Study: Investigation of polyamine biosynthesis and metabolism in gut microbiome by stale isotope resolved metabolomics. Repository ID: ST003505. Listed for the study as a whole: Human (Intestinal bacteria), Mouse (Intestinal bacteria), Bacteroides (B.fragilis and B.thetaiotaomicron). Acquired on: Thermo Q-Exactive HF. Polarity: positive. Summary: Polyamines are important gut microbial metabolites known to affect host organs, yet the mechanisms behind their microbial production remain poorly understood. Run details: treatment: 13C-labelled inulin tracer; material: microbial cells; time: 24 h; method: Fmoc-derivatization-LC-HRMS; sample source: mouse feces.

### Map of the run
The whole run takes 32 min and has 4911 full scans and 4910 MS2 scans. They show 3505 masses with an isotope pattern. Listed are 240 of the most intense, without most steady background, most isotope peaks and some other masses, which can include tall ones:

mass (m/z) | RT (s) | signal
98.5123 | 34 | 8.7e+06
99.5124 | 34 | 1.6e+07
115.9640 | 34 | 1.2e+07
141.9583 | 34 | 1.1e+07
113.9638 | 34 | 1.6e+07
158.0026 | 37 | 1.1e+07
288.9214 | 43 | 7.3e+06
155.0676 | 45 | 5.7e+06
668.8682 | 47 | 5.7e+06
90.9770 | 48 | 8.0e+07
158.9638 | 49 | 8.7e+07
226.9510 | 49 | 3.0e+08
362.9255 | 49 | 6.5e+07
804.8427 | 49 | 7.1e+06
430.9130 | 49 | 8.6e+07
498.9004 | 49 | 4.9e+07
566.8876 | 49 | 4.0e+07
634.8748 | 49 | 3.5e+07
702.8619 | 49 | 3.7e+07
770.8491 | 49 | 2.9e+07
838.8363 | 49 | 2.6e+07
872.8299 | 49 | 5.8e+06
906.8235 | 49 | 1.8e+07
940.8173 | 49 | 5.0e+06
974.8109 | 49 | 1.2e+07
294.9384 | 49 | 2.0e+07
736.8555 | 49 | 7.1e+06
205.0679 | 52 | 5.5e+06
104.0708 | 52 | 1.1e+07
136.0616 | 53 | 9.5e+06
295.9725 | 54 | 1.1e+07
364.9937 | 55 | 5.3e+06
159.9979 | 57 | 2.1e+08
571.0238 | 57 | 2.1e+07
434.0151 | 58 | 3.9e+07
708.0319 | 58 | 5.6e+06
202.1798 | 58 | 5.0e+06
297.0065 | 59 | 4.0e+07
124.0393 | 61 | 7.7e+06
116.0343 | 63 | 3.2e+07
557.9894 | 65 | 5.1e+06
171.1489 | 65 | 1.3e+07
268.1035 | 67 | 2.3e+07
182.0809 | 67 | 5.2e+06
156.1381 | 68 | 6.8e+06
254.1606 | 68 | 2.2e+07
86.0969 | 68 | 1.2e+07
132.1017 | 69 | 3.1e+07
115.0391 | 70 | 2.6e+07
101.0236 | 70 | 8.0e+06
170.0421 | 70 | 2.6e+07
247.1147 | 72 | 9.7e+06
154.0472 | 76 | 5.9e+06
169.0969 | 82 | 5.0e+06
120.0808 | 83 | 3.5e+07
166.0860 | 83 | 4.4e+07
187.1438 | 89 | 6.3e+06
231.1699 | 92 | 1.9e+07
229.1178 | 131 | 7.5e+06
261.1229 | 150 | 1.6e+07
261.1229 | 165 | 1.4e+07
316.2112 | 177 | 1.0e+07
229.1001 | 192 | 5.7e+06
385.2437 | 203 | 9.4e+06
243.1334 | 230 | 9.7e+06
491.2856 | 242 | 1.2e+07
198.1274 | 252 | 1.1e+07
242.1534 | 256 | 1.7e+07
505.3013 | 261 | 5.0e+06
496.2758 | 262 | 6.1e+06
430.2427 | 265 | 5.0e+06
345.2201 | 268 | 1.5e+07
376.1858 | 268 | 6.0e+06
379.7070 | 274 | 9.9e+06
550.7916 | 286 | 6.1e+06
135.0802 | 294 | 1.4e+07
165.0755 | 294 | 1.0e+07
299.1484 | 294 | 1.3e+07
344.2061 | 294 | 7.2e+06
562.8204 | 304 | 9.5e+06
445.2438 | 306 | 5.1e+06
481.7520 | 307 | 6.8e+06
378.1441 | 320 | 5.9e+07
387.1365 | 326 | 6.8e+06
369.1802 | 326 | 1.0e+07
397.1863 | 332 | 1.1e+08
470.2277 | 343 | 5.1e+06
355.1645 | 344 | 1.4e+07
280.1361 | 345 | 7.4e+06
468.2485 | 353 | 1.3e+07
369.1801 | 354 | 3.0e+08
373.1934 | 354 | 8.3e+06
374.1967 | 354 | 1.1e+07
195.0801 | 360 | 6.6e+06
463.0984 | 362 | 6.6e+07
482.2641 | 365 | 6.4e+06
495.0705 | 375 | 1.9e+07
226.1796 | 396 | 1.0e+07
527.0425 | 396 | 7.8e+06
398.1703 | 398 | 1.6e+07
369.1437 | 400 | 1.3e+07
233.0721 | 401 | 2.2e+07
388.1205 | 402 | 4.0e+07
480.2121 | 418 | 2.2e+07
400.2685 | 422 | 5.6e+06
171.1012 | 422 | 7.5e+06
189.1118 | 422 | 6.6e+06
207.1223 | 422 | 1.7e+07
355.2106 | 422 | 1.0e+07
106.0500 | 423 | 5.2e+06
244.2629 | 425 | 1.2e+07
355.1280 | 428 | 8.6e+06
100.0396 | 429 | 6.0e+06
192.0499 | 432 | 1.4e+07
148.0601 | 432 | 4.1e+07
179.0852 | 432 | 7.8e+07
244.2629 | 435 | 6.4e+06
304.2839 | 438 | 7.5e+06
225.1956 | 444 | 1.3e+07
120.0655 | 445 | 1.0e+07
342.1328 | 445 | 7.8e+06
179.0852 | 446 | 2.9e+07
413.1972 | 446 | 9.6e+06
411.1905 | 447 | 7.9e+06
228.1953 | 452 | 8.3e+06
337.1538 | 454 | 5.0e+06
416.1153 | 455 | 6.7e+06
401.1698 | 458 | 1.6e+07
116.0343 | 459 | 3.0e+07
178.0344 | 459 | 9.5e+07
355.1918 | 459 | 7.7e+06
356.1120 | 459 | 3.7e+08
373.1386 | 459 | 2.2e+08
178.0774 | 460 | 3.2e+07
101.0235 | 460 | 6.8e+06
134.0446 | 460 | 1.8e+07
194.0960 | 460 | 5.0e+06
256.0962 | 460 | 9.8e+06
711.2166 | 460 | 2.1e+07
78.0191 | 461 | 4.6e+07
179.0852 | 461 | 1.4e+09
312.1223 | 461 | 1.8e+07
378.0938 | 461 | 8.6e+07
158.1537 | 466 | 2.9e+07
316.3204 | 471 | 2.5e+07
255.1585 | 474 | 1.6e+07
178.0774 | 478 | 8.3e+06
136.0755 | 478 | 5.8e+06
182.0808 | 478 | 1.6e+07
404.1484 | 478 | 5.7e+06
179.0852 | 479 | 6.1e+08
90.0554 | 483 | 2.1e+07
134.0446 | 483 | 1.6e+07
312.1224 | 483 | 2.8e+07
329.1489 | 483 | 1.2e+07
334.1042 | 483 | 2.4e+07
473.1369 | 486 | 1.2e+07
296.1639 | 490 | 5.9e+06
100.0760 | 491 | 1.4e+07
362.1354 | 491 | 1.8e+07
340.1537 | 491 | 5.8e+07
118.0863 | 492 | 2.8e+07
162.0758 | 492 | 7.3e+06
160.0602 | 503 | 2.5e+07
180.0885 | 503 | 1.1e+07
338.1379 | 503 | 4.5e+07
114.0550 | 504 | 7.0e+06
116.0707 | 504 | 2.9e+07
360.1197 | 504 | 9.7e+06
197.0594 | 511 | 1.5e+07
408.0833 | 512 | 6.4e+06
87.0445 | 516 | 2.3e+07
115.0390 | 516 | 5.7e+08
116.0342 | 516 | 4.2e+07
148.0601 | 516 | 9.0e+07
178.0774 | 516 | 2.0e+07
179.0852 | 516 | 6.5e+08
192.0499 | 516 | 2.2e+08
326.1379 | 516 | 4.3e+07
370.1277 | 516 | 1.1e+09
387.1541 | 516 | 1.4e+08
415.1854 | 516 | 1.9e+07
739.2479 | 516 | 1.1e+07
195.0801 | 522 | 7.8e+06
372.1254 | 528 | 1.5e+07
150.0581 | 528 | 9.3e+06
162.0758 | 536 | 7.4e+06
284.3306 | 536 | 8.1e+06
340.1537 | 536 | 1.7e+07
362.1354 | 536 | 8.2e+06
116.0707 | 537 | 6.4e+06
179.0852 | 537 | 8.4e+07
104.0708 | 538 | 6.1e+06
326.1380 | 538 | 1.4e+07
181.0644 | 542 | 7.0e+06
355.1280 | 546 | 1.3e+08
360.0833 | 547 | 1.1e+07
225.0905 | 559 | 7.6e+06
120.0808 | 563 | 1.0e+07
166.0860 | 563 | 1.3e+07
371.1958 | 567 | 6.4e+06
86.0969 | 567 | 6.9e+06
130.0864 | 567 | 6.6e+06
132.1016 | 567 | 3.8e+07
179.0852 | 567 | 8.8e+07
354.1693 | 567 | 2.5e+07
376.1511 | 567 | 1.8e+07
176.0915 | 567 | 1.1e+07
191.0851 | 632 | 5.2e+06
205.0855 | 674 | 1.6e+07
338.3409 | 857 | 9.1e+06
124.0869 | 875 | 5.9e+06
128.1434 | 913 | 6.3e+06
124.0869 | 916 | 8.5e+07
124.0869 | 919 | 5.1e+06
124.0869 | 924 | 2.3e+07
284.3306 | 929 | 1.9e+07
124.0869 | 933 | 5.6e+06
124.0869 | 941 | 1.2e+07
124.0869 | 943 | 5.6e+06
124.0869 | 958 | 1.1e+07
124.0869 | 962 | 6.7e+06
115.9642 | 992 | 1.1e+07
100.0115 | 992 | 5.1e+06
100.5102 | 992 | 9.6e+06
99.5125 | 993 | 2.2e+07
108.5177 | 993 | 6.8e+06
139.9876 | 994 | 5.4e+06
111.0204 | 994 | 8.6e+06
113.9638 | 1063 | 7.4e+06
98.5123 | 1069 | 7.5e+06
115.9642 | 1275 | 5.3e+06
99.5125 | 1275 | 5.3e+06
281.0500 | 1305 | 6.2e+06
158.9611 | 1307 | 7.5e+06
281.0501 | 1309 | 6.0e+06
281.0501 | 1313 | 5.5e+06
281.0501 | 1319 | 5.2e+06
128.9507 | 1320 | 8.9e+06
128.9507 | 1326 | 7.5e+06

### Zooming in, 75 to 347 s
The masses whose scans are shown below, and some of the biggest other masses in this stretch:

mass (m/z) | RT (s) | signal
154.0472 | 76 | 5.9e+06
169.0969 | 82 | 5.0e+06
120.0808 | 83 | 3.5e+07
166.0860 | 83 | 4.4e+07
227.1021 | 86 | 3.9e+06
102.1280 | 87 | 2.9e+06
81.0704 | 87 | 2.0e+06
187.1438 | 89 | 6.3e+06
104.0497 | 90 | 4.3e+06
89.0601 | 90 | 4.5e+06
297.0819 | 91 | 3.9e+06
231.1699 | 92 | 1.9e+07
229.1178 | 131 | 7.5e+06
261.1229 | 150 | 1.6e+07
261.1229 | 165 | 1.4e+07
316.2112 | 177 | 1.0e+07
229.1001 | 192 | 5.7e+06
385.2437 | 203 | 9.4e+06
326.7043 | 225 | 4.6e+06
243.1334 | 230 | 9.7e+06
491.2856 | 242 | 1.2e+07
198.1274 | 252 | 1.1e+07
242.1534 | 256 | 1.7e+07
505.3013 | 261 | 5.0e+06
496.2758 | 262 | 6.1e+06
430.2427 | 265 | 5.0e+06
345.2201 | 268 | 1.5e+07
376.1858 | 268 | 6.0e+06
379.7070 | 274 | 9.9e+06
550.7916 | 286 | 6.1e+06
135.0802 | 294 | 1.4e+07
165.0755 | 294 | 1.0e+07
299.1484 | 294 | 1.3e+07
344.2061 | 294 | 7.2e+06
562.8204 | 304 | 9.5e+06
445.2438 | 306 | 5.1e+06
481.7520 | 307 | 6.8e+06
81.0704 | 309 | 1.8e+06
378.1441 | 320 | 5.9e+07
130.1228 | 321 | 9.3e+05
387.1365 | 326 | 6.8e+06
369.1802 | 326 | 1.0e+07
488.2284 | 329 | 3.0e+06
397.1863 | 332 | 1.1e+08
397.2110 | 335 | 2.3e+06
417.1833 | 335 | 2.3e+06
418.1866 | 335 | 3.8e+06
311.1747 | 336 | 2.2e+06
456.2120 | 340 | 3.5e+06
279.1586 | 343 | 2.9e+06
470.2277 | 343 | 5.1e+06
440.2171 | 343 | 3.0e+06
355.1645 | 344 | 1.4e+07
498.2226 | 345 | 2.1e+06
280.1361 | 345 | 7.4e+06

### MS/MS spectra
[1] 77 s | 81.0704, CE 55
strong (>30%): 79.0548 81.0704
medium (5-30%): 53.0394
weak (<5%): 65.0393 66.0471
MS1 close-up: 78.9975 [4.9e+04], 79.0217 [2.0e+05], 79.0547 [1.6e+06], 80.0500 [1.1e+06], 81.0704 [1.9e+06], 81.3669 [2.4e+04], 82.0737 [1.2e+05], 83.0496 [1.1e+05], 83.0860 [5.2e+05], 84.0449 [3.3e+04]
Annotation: Precursor loses C2H4 to 53.0394. Small ions: 79.0548 C6H7+.

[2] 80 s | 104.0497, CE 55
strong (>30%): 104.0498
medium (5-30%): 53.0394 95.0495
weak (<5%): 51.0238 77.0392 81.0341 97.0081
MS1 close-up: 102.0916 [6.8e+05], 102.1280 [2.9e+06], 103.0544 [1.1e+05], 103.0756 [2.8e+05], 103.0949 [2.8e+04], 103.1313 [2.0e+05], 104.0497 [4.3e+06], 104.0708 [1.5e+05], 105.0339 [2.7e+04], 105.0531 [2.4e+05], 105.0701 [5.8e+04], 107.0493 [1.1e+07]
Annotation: Composition C7H6N+; not identified further.

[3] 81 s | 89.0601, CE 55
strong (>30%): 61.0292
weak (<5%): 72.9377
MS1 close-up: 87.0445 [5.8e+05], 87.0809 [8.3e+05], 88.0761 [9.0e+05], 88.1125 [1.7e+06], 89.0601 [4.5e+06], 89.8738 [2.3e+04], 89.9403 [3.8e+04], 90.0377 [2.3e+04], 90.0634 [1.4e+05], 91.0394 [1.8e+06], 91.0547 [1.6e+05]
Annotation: C4H9O2+; most likely C4H8O2 as [M+H]+. No structure assigned.
Candidates for C4H8O2 [M+H]+, with the chance of each:
Ethyl acetate, CCOC(C)=O: 0.24
2-methyloxetan-2-ol, CC1(O)CCO1: 0.05
2-methoxy-3-methyloxirane, COC1OC1C: 0.04
something else: 0.67
Peak assignments:
m/z 61.0292 C2H5O2+

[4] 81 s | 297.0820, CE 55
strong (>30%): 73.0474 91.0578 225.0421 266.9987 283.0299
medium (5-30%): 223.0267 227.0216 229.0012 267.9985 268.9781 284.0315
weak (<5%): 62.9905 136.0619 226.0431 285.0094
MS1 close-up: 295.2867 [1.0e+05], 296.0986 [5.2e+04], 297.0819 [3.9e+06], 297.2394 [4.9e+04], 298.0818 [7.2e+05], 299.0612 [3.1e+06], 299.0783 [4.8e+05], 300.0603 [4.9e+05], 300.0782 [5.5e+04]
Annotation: Reads as siloxane background ion.

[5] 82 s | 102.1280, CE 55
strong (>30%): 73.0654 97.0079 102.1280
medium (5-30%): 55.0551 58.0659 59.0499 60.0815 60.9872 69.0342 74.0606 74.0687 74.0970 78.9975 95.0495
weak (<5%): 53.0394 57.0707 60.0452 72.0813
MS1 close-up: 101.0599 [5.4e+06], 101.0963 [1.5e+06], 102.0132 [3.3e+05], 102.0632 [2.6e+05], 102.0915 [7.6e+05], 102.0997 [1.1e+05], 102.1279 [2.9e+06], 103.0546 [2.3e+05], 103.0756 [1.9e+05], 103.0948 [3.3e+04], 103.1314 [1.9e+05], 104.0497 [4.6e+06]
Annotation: Precursor loses C2H4 to 74.0970, C3H6 to 60.0815. Small ions: 72.0813 C4H10N+.

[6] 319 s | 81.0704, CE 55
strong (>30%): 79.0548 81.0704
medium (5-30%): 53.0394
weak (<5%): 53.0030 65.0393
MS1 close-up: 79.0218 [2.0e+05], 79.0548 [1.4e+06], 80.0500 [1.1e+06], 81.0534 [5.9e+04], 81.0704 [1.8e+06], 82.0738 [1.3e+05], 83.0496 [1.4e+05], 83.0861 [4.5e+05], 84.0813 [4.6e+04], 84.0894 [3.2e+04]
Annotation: Precursor loses C2H4 to 53.0394. Small ions: 79.0548 C6H7+.

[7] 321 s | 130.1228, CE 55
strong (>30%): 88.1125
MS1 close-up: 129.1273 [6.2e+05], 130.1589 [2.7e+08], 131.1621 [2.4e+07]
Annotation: C7H16NO+; most likely C7H15NO as [M+H]+. No structure assigned. Class: Carboxylic acids and derivatives. The spectrum may be mixed.
Candidates for C7H15NO [M+H]+, with the chance of each:
N-pentylacetamide, CCCCCNC(C)=O: 0.11
N-(3-Methylbutyl)acetamide, CC(=O)NCCC(C)C: 0.06
something else: 0.83
Peak assignments:
m/z 88.1125 C5H14N+

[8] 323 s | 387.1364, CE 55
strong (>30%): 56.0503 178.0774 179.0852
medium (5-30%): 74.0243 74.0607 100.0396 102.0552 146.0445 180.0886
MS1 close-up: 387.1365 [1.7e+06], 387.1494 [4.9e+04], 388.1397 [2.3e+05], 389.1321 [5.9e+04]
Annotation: Small ions: 102.0552 C4H8NO2+, 100.0396 C4H6NO2+.

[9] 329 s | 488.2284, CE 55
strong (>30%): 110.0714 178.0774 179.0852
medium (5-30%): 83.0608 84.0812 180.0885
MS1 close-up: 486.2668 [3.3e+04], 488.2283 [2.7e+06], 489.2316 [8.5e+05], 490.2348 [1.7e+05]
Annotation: Formula only (level 4): C22H32F3N5O2S, [M+H]+.
Peak assignments:
m/z 178.0774 C9H9FN3+
m/z 110.0714 C5H8N3+
m/z 84.0812 C5H10N+
m/z 83.0608 C4H7N2+

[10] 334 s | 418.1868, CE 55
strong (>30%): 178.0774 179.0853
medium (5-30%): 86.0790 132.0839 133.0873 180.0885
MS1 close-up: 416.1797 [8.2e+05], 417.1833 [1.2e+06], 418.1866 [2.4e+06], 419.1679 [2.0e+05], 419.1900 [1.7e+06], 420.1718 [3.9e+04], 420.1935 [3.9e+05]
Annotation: No annotation.

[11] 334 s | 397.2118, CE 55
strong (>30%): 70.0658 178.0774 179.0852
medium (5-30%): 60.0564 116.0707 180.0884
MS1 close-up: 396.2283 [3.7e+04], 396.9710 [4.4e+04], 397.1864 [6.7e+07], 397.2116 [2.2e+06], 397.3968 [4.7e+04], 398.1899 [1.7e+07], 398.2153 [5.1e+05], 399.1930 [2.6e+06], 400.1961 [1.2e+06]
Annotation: Ion formula probably C23H29N2O4+. The spectrum may be mixed.
Candidates, with the chance of each:
CN(C)CCCCC(NC(=O)OCC1c2ccccc2-c2ccccc21)C(=O)O as [M+H]+: 0.27
C[N+](C)(C)CCCC(NC(=O)OCC1c2ccccc2-c2ccccc21)C(=O)O as [M]+: 0.15
something else: 0.58
Peak assignments:
m/z 179.0852 C14H11+
m/z 178.0774 C14H10+•
m/z 116.0707 C5H10NO2+
m/z 70.0658 C4H8N+

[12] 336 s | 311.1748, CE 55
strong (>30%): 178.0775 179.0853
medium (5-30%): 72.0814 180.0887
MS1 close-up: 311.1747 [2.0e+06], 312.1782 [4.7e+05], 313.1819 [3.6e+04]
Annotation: Tentatively NCCCCNC(=O)OCC1c2ccccc2-c2ccccc21 or a related isomer (C19H22N2O2, [M+H]+). Class: Fluorenes.
Candidates for C19H22N2O2 [M+H]+, with the chance of each:
NCCCCNC(=O)OCC1c2ccccc2-c2ccccc21: 0.46
something else: 0.54
Peak assignments:
m/z 179.0853 C14H11+
m/z 178.0775 C14H10+•
m/z 72.0814 C4H10N+

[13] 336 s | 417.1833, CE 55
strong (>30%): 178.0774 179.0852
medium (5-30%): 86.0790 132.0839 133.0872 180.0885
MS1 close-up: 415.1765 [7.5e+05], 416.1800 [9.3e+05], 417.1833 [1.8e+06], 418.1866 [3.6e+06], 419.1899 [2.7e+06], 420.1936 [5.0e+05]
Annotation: No annotation.

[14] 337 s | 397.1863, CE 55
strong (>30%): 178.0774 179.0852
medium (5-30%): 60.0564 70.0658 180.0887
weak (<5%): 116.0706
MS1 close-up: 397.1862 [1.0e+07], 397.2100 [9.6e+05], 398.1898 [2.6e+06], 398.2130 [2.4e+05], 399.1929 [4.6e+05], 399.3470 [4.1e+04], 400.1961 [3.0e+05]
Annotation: [M+H]+ of C21H24N4O4; best candidate, uncertain: N=C(N)NCCCC(NC(=O)OCC1c2ccccc2-c2ccccc21)C(=O)O.
Candidates for C21H24N4O4 [M+H]+, with the chance of each:
N=C(N)NCCCC(NC(=O)OCC1c2ccccc2-c2ccccc21)C(=O)O: 0.68
NC(N)=NCCCC(N)C(=O)OC(=O)OCC1c2ccccc2-c2ccccc21: 0.04
NC(=NCCCC(N)C(=O)O)NC(=O)OCC1c2ccccc2-c2ccccc21: 0.03
something else: 0.25
Peak assignments:
m/z 179.0852 C14H11+
m/z 178.0774 C14H10+•
m/z 116.0706 C5H10NO2+
m/z 70.0658 C4H8N+

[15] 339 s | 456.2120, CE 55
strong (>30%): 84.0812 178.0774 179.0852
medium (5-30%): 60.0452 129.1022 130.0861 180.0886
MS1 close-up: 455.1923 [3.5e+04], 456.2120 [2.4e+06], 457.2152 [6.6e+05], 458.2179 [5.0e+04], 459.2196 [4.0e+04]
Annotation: Composition C24H30N3O6+; not identified further.
Peak assignments:
m/z 179.0852 C14H11+
m/z 178.0774 C14H10+•
m/z 130.0861 C6H12NO2+
m/z 129.1022 C6H13N2O+
m/z 84.0812 C5H10N+
m/z 60.0452 C2H6NO+

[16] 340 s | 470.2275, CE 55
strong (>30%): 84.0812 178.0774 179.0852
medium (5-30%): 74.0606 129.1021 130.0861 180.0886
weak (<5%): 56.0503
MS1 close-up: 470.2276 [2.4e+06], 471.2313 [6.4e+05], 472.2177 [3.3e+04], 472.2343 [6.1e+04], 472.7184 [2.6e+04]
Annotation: Composition C25H32N3O6+; not identified further. Class: Fluorenes.
Peak assignments:
m/z 179.0852 C14H11+
m/z 178.0774 C14H10+•
m/z 130.0861 C6H12NO2+
m/z 129.1021 C6H13N2O+
m/z 84.0812 C5H10N+
m/z 74.0606 C3H8NO+
m/z 56.0503 C3H6N+

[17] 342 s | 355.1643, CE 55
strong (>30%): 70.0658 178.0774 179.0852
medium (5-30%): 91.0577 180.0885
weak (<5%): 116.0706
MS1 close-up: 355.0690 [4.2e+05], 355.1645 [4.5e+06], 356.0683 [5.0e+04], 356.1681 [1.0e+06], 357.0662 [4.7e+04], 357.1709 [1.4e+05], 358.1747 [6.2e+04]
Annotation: C20H23N2O4+; most likely C20H22N2O4 as [M+H]+. No structure assigned. Class: Fluorenes.
Candidates, with the chance of each:
NCCCC(NC(=O)OCC1c2ccccc2-c2ccccc21)C(=O)O as [M+H]+: 0.17
NC(CCCNC(=O)OCC1c2ccccc2-c2ccccc21)C(=O)O as [M+H]+: 0.09
Fmoc-Pro-OH, O=C(O)C1CCCN1C(=O)OCC1c2ccccc2-c2ccccc21 as [M+NH4]+: 0.07
something else: 0.67
Peak assignments:
m/z 179.0852 C14H11+
m/z 178.0774 C14H10+•
m/z 116.0706 C5H10NO2+
m/z 70.0658 C4H8N+

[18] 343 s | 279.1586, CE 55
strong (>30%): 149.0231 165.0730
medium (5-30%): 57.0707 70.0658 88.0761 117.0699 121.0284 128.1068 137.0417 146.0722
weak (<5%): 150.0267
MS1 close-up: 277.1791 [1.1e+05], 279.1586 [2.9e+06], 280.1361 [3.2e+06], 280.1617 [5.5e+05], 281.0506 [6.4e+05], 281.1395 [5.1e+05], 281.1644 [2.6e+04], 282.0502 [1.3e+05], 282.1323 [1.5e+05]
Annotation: C16H23O4+; most likely C16H22O4 as [M+H]+. No structure assigned. Class: Benzene and substituted derivatives.
Candidates for C16H22O4 [M+H]+, with the chance of each:
Dibutyl phthalate, CCCCOC(=O)c1ccccc1C(=O)OCCCC: 0.24
Octyl hydrogen phthalate, CCCCCCCCOC(=O)c1ccccc1C(=O)O: 0.08
Diisobutyl phthalate, CC(C)COC(=O)c1ccccc1C(=O)OCC(C)C: 0.04
something else: 0.64
Peak assignments:
m/z 149.0231 C8H5O3+
m/z 121.0284 C7H5O2+
m/z 117.0699 C9H9+
m/z 57.0707 C4H9+

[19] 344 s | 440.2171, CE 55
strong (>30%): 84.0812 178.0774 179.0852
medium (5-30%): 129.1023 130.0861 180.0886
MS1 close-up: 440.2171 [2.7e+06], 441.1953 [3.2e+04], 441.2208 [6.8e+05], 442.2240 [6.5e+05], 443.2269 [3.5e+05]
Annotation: C24H30N3O5+; most likely C24H29N3O5 as [M+H]+. No structure assigned.
Peak assignments:
m/z 179.0852 C14H11+
m/z 178.0774 C14H10+•
m/z 130.0861 C6H12NO2+
m/z 129.1023 C6H13N2O+
m/z 84.0812 C5H10N+

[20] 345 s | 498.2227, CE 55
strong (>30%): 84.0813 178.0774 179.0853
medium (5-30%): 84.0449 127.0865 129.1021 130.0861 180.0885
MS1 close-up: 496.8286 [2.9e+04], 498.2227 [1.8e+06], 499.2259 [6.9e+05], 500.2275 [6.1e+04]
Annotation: Composition C26H32N3O7+; not identified further.
Peak assignments:
m/z 179.0853 C14H11+
m/z 178.0774 C14H10+•
m/z 130.0861 C6H12NO2+
m/z 129.1021 C6H13N2O+
m/z 127.0865 C6H11N2O+
m/z 84.0813 C5H10N+
m/z 84.0449 C4H6NO+

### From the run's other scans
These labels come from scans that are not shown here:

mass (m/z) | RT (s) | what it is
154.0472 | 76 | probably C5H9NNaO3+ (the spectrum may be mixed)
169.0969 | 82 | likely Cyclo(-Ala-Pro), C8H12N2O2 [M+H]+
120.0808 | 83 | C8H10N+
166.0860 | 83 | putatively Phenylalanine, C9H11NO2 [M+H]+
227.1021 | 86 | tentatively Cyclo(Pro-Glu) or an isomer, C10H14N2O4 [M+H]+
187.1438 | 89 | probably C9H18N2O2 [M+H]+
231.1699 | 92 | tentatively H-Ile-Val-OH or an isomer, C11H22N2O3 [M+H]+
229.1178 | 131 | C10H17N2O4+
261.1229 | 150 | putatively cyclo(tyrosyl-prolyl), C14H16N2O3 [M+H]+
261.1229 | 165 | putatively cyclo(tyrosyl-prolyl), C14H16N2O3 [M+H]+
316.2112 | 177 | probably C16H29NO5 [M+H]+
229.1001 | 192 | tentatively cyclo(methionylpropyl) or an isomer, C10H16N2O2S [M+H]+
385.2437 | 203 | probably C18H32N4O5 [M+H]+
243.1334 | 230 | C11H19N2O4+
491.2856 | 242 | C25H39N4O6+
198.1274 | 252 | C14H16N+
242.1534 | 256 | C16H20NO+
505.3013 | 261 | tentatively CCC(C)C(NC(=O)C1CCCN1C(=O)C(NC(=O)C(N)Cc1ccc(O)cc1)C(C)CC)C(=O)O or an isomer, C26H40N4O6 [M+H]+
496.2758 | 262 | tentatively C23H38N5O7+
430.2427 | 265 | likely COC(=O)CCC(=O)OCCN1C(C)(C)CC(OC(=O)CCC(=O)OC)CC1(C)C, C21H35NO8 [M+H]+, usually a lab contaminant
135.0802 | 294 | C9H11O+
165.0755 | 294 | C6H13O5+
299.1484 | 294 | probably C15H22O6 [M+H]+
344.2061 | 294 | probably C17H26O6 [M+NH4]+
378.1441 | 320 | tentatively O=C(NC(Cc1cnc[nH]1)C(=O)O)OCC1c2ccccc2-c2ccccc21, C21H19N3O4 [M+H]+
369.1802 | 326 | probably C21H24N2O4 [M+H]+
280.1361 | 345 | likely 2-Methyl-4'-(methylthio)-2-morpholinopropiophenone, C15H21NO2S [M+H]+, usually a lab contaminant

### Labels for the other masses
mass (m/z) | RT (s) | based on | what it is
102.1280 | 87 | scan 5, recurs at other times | no label (perhaps background, or a peak's tail)
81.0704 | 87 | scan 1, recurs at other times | no label (perhaps background, or a peak's tail)
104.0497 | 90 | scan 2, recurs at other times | probably C7H6N+ (perhaps background, or a peak's tail)
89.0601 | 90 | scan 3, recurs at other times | probably C4H8O2 [M+H]+ (perhaps background, or a peak's tail)
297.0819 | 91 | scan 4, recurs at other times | probably a siloxane background ion (perhaps background, or a peak's tail)
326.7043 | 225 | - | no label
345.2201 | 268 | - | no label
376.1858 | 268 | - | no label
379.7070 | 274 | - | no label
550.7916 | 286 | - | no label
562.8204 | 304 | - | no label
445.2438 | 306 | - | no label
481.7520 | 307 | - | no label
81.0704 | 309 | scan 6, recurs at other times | no label (perhaps background, or a peak's tail)
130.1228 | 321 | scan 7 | probably C7H15NO [M+H]+ (the spectrum may be mixed)
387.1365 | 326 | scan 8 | no label
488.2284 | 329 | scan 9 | probably C22H32F3N5O2S [M+H]+
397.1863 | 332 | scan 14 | tentatively N=C(N)NCCCC(NC(=O)OCC1c2ccccc2-c2ccccc21)C(=O)O, C21H24N4O4 [M+H]+
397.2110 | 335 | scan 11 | tentatively C23H29N2O4+ (the spectrum may be mixed)
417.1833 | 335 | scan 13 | no label
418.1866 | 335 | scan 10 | no label
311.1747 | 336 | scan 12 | tentatively NCCCCNC(=O)OCC1c2ccccc2-c2ccccc21 or an isomer, C19H22N2O2 [M+H]+
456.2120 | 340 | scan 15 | C24H30N3O6+
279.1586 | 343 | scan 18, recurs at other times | probably C16H22O4 [M+H]+ (perhaps background, or a peak's tail)
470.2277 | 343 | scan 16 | C25H32N3O6+
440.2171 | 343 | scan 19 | probably C24H29N3O5 [M+H]+
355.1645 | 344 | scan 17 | probably C20H22N2O4 [M+H]+
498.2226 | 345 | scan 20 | C26H32N3O7+